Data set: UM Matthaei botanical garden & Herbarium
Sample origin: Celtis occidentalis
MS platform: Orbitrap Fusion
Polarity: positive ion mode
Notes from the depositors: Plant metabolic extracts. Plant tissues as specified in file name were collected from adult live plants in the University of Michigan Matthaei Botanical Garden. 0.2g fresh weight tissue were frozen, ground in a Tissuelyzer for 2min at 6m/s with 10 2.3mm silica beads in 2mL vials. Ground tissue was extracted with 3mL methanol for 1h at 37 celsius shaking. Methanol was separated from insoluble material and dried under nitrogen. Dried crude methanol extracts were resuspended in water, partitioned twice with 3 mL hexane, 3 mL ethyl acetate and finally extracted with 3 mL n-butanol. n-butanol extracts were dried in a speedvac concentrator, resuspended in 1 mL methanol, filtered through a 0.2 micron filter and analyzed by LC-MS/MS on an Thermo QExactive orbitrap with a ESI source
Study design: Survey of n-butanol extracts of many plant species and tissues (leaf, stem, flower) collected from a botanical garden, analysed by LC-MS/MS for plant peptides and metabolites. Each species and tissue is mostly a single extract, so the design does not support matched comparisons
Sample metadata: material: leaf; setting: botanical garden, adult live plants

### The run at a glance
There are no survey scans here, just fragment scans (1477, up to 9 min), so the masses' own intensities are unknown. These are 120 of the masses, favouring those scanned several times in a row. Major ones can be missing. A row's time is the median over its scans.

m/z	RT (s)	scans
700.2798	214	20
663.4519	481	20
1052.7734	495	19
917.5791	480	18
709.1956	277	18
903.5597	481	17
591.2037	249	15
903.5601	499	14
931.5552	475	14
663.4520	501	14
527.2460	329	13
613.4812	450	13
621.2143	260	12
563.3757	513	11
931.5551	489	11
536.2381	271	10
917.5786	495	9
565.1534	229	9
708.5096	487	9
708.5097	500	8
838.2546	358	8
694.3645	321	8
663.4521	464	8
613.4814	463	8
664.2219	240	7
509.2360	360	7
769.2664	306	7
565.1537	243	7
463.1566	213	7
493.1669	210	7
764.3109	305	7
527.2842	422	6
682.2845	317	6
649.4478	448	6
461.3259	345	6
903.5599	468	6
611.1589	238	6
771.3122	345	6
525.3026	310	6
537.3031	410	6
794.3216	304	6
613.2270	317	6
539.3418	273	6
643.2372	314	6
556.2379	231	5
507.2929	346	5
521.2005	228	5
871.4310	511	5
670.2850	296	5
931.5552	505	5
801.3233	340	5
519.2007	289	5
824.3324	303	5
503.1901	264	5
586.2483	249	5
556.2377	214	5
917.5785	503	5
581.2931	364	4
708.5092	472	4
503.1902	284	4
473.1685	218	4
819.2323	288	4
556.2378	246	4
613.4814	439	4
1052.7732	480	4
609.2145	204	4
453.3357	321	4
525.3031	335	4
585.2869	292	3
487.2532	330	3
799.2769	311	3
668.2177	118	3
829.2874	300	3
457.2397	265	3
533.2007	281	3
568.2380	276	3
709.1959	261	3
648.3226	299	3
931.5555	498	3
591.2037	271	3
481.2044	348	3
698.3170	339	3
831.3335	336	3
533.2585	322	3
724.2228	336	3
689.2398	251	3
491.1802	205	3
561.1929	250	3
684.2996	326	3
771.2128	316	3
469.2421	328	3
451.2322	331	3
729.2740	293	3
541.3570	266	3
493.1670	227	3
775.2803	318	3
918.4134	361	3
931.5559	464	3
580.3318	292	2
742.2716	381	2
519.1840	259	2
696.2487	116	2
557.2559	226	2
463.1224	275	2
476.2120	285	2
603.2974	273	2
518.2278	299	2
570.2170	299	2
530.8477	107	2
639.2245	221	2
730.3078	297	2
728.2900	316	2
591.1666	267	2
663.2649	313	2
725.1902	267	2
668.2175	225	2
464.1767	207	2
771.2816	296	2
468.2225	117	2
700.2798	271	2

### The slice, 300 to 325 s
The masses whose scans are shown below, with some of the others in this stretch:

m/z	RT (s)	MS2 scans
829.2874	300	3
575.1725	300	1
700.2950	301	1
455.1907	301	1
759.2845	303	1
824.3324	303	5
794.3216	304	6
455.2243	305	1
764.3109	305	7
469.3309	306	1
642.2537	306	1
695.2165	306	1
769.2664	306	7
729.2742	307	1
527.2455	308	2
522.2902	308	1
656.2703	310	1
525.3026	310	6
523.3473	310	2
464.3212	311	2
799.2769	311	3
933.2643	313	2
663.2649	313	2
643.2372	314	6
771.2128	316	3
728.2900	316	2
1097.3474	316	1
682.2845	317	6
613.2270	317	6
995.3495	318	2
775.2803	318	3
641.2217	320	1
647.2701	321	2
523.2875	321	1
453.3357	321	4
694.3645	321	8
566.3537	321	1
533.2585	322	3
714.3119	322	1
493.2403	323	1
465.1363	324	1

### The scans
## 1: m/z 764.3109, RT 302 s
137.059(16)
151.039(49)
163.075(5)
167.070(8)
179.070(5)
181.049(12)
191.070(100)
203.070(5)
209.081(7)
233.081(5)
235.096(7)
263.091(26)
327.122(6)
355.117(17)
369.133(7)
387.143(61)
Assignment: Tentatively COc1cc(C2OC(c3cc(OC)c(OC(CO)C(O)c4ccc(OC5OC(CO)C(O)C(O)C5O)c(OC)c4)c(OC)c3)C3COCC23)ccc1O or a related isomer (C37H46O16, [M+NH4]+). Confidence 0.52. Class: Lignan glycosides.
Peaks:
  137.059: C8H9O2+
  151.039: C8H7O3+
  163.075: C10H11O2+
  167.070: C9H11O3+
  179.070: C10H11O3+
  181.049: C9H9O4+
  191.070: C11H11O3+
  203.070: C12H11O3+
  209.081: C11H13O4+
  233.081: C13H13O4+
  235.096: C13H15O4+
  263.091: C14H15O5+
  327.122: C19H19O5+
  355.117: C20H19O6+
  369.133: C21H21O6+
  387.143: C21H23O7+

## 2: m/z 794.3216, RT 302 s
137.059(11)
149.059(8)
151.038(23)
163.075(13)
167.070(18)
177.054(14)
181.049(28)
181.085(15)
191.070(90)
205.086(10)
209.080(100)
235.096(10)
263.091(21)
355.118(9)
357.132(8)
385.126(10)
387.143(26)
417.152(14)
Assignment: Tentatively COc1cc(C(O)C(CO)Oc2c(OC)cc(C3OC(c4cc(OC)c(O)c(OC)c4)C4COCC34)cc2OC)ccc1OC1OC(CO)C(O)C(O)C1O or a related isomer (C38H48O17, [M+NH4]+). Confidence 0.52.
Peaks:
  137.059: C8H9O2+
  149.059: C9H9O2+
  151.038: C8H7O3+
  163.075: C10H11O2+
  167.070: C9H11O3+
  177.054: C10H9O3+
  181.049: C9H9O4+
  181.085: C10H13O3+
  191.070: C11H11O3+
  205.086: C12H13O3+
  209.080: C11H13O4+
  235.096: C13H15O4+
  263.091: C14H15O5+
  355.118: C20H19O6+
  357.132: C20H21O6+
  387.143: C21H23O7+
  417.152: C32H19N+•

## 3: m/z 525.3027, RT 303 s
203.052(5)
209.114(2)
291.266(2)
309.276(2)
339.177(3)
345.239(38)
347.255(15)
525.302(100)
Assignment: C26H46NaO9+; most likely C26H46O9 as [M+Na]+. No structure assigned. This scan alone may not settle the call. Confidence 0.88.
Peaks:
  203.052: C6H12NaO6+
  209.114: C10H18NaO3+
  291.266: C18H36NaO+
  309.276: C18H38NaO2+
  339.177: C16H28NaO6+
  345.239: C20H34NaO3+
  347.255: C20H36NaO3+
  525.302: C26H46NaO9+ (precursor)

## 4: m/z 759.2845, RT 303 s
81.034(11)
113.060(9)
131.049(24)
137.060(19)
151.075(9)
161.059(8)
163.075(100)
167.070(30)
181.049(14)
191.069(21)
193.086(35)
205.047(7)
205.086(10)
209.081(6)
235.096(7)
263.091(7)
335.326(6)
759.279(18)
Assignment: Best ion formula, uncertain: C38H47O16+. This scan alone may not settle the call. Confidence 0.74.
Peaks:
  81.034: C5H5O+
  113.060: C6H9O2+
  131.049: C9H7O+
  137.060: C8H9O2+
  151.075: C9H11O2+
  161.059: C10H9O2+
  163.075: C10H11O2+
  167.070: C9H11O3+
  181.049: C9H9O4+
  193.086: C11H13O3+
  205.086: C12H13O3+
  209.081: C11H13O4+
  235.096: C13H15O4+
  263.091: C14H15O5+
  759.279: C38H47O16+ (precursor)

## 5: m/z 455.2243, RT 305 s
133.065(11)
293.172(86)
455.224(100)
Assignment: Best ion formula, uncertain: C21H36NaO9+. Confidence 0.73.
Peaks:
  133.065: C9H9O+
  293.172: C15H26NaO4+
  455.224: C21H36NaO9+ (precursor)

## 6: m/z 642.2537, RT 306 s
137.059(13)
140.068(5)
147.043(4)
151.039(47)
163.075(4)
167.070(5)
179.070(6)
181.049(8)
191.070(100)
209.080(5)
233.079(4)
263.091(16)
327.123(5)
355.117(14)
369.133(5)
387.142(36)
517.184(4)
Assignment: Tentative formulas, best first: C31H41NNaO12+, score 0.09. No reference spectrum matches.

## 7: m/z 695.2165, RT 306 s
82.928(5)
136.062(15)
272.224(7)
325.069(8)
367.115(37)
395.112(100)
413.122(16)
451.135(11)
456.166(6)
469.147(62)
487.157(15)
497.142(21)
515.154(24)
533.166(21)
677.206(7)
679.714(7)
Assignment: Best ion formula, uncertain: C30H40NaO17+. Confidence 0.69.
Peaks:
  325.069: C16H14NaO6+
  367.115: C19H20NaO6+
  395.112: C20H20NaO7+
  451.135: C23H24NaO8+
  469.147: C23H26NaO9+
  487.157: C23H28NaO10+
  497.142: C24H26NaO10+
  515.154: C24H28NaO11+
  677.206: C30H38NaO16+

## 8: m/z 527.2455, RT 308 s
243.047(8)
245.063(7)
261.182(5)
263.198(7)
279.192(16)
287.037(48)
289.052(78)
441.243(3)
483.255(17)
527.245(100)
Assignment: C24H40NaO11+; most likely C24H40O11 as [M+Na]+. No structure assigned. Confidence 0.89.
Peaks:
  243.047: C8H12NaO7+
  245.063: C8H14NaO7+
  261.182: C15H26NaO2+
  263.198: C15H28NaO2+
  279.192: C15H28NaO3+
  287.037: C9H12NaO9+
  289.052: C9H14NaO9+
  483.255: C23H40NaO9+
  527.245: C24H40NaO11+ (precursor)

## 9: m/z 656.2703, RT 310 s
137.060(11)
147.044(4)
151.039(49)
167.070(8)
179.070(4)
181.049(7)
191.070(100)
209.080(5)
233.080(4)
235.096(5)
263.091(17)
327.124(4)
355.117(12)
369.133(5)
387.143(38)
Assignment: Tentative formulas, best first: C34H42NO12+, score 0.41. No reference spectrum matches.

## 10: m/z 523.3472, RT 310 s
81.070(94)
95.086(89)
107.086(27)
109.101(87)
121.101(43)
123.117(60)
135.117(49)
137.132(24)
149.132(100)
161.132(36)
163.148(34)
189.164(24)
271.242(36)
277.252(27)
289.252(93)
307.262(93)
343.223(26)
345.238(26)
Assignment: By mass alone: 163.148 C12H19+, 161.132 C12H17+, 149.132 C11H17+, 137.132 C10H17+, 135.117 C10H15+, 123.117 C9H15+, 121.101 C9H13+, 109.101 C8H13+, 107.086 C8H11+, 95.086 C7H11+, 81.070 C6H9+. Formula: undetermined. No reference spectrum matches.

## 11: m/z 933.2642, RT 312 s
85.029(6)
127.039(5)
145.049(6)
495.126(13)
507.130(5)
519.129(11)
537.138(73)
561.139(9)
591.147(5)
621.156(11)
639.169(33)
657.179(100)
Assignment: Best ion formula, uncertain: C43H49O23+. Confidence 0.54.
Peaks:
  85.029: C4H5O2+
  127.039: C6H7O3+
  145.049: C6H9O4+
  507.130: C27H23O10+
  519.129: C28H23O10+
  537.138: C28H25O11+
  561.139: C30H25O11+
  639.169: C32H31O14+
  657.179: C32H33O15+

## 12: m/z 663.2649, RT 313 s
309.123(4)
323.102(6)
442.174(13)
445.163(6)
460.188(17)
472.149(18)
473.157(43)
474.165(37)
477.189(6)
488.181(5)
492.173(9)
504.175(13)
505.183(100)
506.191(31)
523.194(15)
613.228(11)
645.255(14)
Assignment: Best ion formula, uncertain: C34H39N4O10+. Confidence 0.50.
Peaks:
  309.123: C18H17N2O3+
  323.102: C18H15N2O4+
  460.188: C26H26N3O5+
  472.149: C26H22N3O6+
  474.165: C26H24N3O6+
  488.181: C27H26N3O6+
  504.175: C27H26N3O7+
  505.183: C24H29N2O10+
  506.191: C27H28N3O7+
  523.194: C27H29N3O8+•
  613.228: C33H33N4O8+
  645.255: C34H37N4O9+

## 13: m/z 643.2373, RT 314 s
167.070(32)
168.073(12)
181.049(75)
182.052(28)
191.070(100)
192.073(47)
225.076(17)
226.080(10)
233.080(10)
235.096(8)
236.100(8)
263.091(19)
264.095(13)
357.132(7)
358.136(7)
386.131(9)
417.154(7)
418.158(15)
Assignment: Tentatively HDPP-syringaresinol, COc1cc(C(=O)C(CO)Oc2c(OC)cc(C3OCC4C(c5cc(OC)c(O)c(OC)c5)OCC34)cc2OC)cc(OC)c1O or a related isomer (C33H38O13, [M+H]+). This structure is predicted, not taken from a compound database. Confidence 0.89. Class: Furanoid lignans.
Peaks:
  167.070: C9H11O3+
  181.049: C9H9O4+
  191.070: C11H11O3+
  225.076: C11H13O5+
  233.080: C13H13O4+
  235.096: C13H15O4+
  263.091: C14H15O5+
  264.095: C21H12+•
  357.132: C20H21O6+
  417.154: C22H25O8+

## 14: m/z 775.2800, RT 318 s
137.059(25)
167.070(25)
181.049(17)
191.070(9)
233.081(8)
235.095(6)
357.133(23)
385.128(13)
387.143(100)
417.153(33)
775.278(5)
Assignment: Best ion formula, uncertain: C37H44N4NaO13+. This ion alone may not settle the call. Confidence 0.51.
Peaks:
  137.059: C8H9O2+
  167.070: C9H11O3+
  191.070: C11H11O3+
  775.278: C37H44N4NaO13+ (precursor)

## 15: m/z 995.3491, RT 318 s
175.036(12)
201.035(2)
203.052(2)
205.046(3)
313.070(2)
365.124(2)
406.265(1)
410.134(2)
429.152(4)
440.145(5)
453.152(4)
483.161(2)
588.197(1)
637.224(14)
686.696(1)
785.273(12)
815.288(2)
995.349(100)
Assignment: C48H60NaO21+; most likely C48H60O21 as [M+Na]+. No structure assigned. Confidence 0.89. Class: Lignan glycosides.
Peaks:
  175.036: C8H8NaO3+
  203.052: C6H12NaO6+
  365.124: C18H21O8+
  410.134: C21H23NaO7+•
  429.152: C21H26NaO8+
  440.145: C22H25NaO8+•
  637.224: C32H38NaO12+
  815.288: C42H48NaO15+
  995.349: C48H60NaO21+ (precursor)

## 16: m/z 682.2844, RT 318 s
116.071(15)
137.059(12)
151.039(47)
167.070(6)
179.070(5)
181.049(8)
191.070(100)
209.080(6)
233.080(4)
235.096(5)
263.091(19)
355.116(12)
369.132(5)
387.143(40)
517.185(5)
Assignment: By mass alone: 116.071 C5H10NO2+. Tentative formulas, best first: C29H49NO15P+, score 0.25; C36H44NO12+, score 0.12. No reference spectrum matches.

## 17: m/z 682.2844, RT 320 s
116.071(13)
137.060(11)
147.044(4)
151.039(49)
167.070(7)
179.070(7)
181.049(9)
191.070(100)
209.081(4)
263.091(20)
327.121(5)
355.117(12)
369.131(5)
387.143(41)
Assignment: By mass alone: 116.071 C5H10NO2+. Tentative formulas, best first: C29H49NO15P+, score 0.25; C36H44NO12+, score 0.14. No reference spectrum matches.

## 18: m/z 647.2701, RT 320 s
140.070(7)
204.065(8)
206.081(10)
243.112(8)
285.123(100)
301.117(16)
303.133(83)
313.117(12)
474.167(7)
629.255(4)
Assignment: Composition C33H43O13+; not identified further. This scan alone may not settle the call. Some main peaks are unassigned, so the spectrum may be mixed.

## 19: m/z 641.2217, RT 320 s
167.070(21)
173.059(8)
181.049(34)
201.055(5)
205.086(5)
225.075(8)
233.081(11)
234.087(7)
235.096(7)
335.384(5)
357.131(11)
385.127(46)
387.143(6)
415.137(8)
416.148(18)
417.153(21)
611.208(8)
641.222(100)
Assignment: Best ion formula, uncertain: C33H37O13+. Confidence 0.53.
Peaks:
  167.070: C9H11O3+
  173.059: C11H9O2+
  181.049: C9H9O4+
  201.055: C12H9O3+
  205.086: C12H13O3+
  225.075: C11H13O5+
  233.081: C13H13O4+
  235.096: C13H15O4+
  385.127: C21H21O7+
  387.143: C21H23O7+
  415.137: C22H23O8+
  416.148: C22H24O8+•
  417.153: C22H25O8+
  641.222: C33H37O13+ (precursor)

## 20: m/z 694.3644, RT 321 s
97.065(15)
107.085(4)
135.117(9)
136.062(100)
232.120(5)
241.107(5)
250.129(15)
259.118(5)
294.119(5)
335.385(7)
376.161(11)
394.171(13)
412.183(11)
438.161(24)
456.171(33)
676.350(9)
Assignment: By mass alone: 135.117 C10H15+, 97.065 C6H9O+. Formula: undetermined. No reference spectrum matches.

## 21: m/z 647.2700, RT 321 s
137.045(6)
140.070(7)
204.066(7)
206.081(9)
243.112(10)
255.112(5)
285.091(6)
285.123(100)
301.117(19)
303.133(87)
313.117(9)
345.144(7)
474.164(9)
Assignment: Composition C33H43O13+; not identified further. This scan alone may not settle the call. Some main peaks are unassigned, so the spectrum may be mixed.

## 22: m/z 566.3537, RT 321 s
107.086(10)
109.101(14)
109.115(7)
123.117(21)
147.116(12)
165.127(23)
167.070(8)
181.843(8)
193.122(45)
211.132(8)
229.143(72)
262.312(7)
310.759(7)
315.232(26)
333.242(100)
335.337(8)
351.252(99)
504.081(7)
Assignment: Best ion formula, uncertain: C27H52NO11+. This scan alone may not settle the call.

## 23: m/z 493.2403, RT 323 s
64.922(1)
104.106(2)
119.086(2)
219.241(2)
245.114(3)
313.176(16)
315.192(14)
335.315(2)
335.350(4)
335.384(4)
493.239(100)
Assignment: Best ion formula, uncertain: C24H38NaO9+. Confidence 0.66.
Peaks:
  119.086: C9H11+
  245.114: C13H18NaO3+
  313.176: C18H26NaO3+
  315.192: C18H28NaO3+
  493.239: C24H38NaO9+ (precursor)

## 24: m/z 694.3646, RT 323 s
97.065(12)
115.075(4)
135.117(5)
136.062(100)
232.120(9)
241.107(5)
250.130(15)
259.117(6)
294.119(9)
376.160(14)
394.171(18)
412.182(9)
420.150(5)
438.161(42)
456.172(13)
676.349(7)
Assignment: Best ion formula, uncertain: C32H56NO15+. This scan alone may not settle the call. Confidence 0.82.
Peaks:
  97.065: C6H9O+
  115.075: C6H11O2+
  135.117: C10H15+
  241.107: C12H17O5+
  250.130: C10H20NO6+
  259.117: C12H19O6+
  294.119: C11H20NO8+
  376.160: C16H26NO9+
  394.171: C16H28NO10+
  412.182: C16H30NO11+
  420.150: C17H26NO11+
  438.161: C17H28NO12+
  456.172: C17H30NO13+

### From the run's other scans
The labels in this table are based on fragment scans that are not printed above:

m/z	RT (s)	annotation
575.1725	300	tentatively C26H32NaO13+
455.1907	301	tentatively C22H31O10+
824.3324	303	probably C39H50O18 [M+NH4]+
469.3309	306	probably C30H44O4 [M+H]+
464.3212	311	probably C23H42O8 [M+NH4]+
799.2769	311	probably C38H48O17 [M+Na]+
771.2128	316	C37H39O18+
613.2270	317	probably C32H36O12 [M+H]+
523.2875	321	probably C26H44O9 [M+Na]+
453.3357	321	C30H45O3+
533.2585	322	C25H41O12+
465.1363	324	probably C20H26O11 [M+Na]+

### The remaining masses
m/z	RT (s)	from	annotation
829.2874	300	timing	probably [M+Na]+ of the molecule that gives 824.3324 (C39H50O18)
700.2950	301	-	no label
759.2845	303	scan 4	tentatively C38H47O16+
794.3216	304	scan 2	tentatively COc1cc(C(O)C(CO)Oc2c(OC)cc(C3OC(c4cc(OC)c(O)c(OC)c4)C4COCC34)cc2OC)ccc1OC1OC(CO)C(O)C(O)C1O or an isomer, C38H48O17 [M+NH4]+
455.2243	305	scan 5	tentatively C21H36NaO9+
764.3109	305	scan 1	tentatively COc1cc(C2OC(c3cc(OC)c(OC(CO)C(O)c4ccc(OC5OC(CO)C(O)C(O)C5O)c(OC)c4)c(OC)c3)C3COCC23)ccc1O or an isomer, C37H46O16 [M+NH4]+
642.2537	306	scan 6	no label
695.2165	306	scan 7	tentatively C30H40NaO17+
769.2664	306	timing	probably [M+Na]+ of the molecule that gives 764.3109 (C37H46O16)
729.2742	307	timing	probably [M+H-H2O]+ of the molecule that gives 764.3109 (C37H46O16)
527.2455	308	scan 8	probably C24H40O11 [M+Na]+
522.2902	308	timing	probably [M+NH4]+ of the molecule that gives 527.2455 (C24H40O11)
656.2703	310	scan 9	no label
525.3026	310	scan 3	probably C26H46O9 [M+Na]+
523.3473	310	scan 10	no label
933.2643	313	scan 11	tentatively C43H49O23+
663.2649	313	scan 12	tentatively C34H39N4O10+
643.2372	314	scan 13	tentatively HDPP-syringaresinol or an isomer, C33H38O13 [M+H]+
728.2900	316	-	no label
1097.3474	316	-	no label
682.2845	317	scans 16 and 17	no label
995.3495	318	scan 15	probably C48H60O21 [M+Na]+
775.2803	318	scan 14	tentatively C37H44N4NaO13+
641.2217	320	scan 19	tentatively C33H37O13+
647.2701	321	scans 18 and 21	probably C33H43O13+ (the spectrum may be mixed)
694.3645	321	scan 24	tentatively C32H56NO15+
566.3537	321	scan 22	tentatively C27H52NO11+
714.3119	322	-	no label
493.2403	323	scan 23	tentatively C24H38NaO9+

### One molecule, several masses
- At 303 s, 2 masses probably come from one molecule, C39H50O18: 824.3324 [M+NH4]+ and 829.2874 [M+Na]+.
- At 305 s, 3 masses probably come from one molecule, tentatively COc1cc(C2OC(c3cc(OC)c(OC(CO)C(O)c4ccc(OC5OC(CO)C(O)C(O)C5O)c(OC)c4)c(OC)c3)C3COCC23)ccc1O or an isomer (C37H46O16): 764.3109 [M+NH4]+, 769.2664 [M+Na]+ and 729.2742 [M+H-H2O]+.
- At 308 s, 2 masses probably come from one molecule, C24H40O11: 527.2455 [M+Na]+ and 522.2902 [M+NH4]+.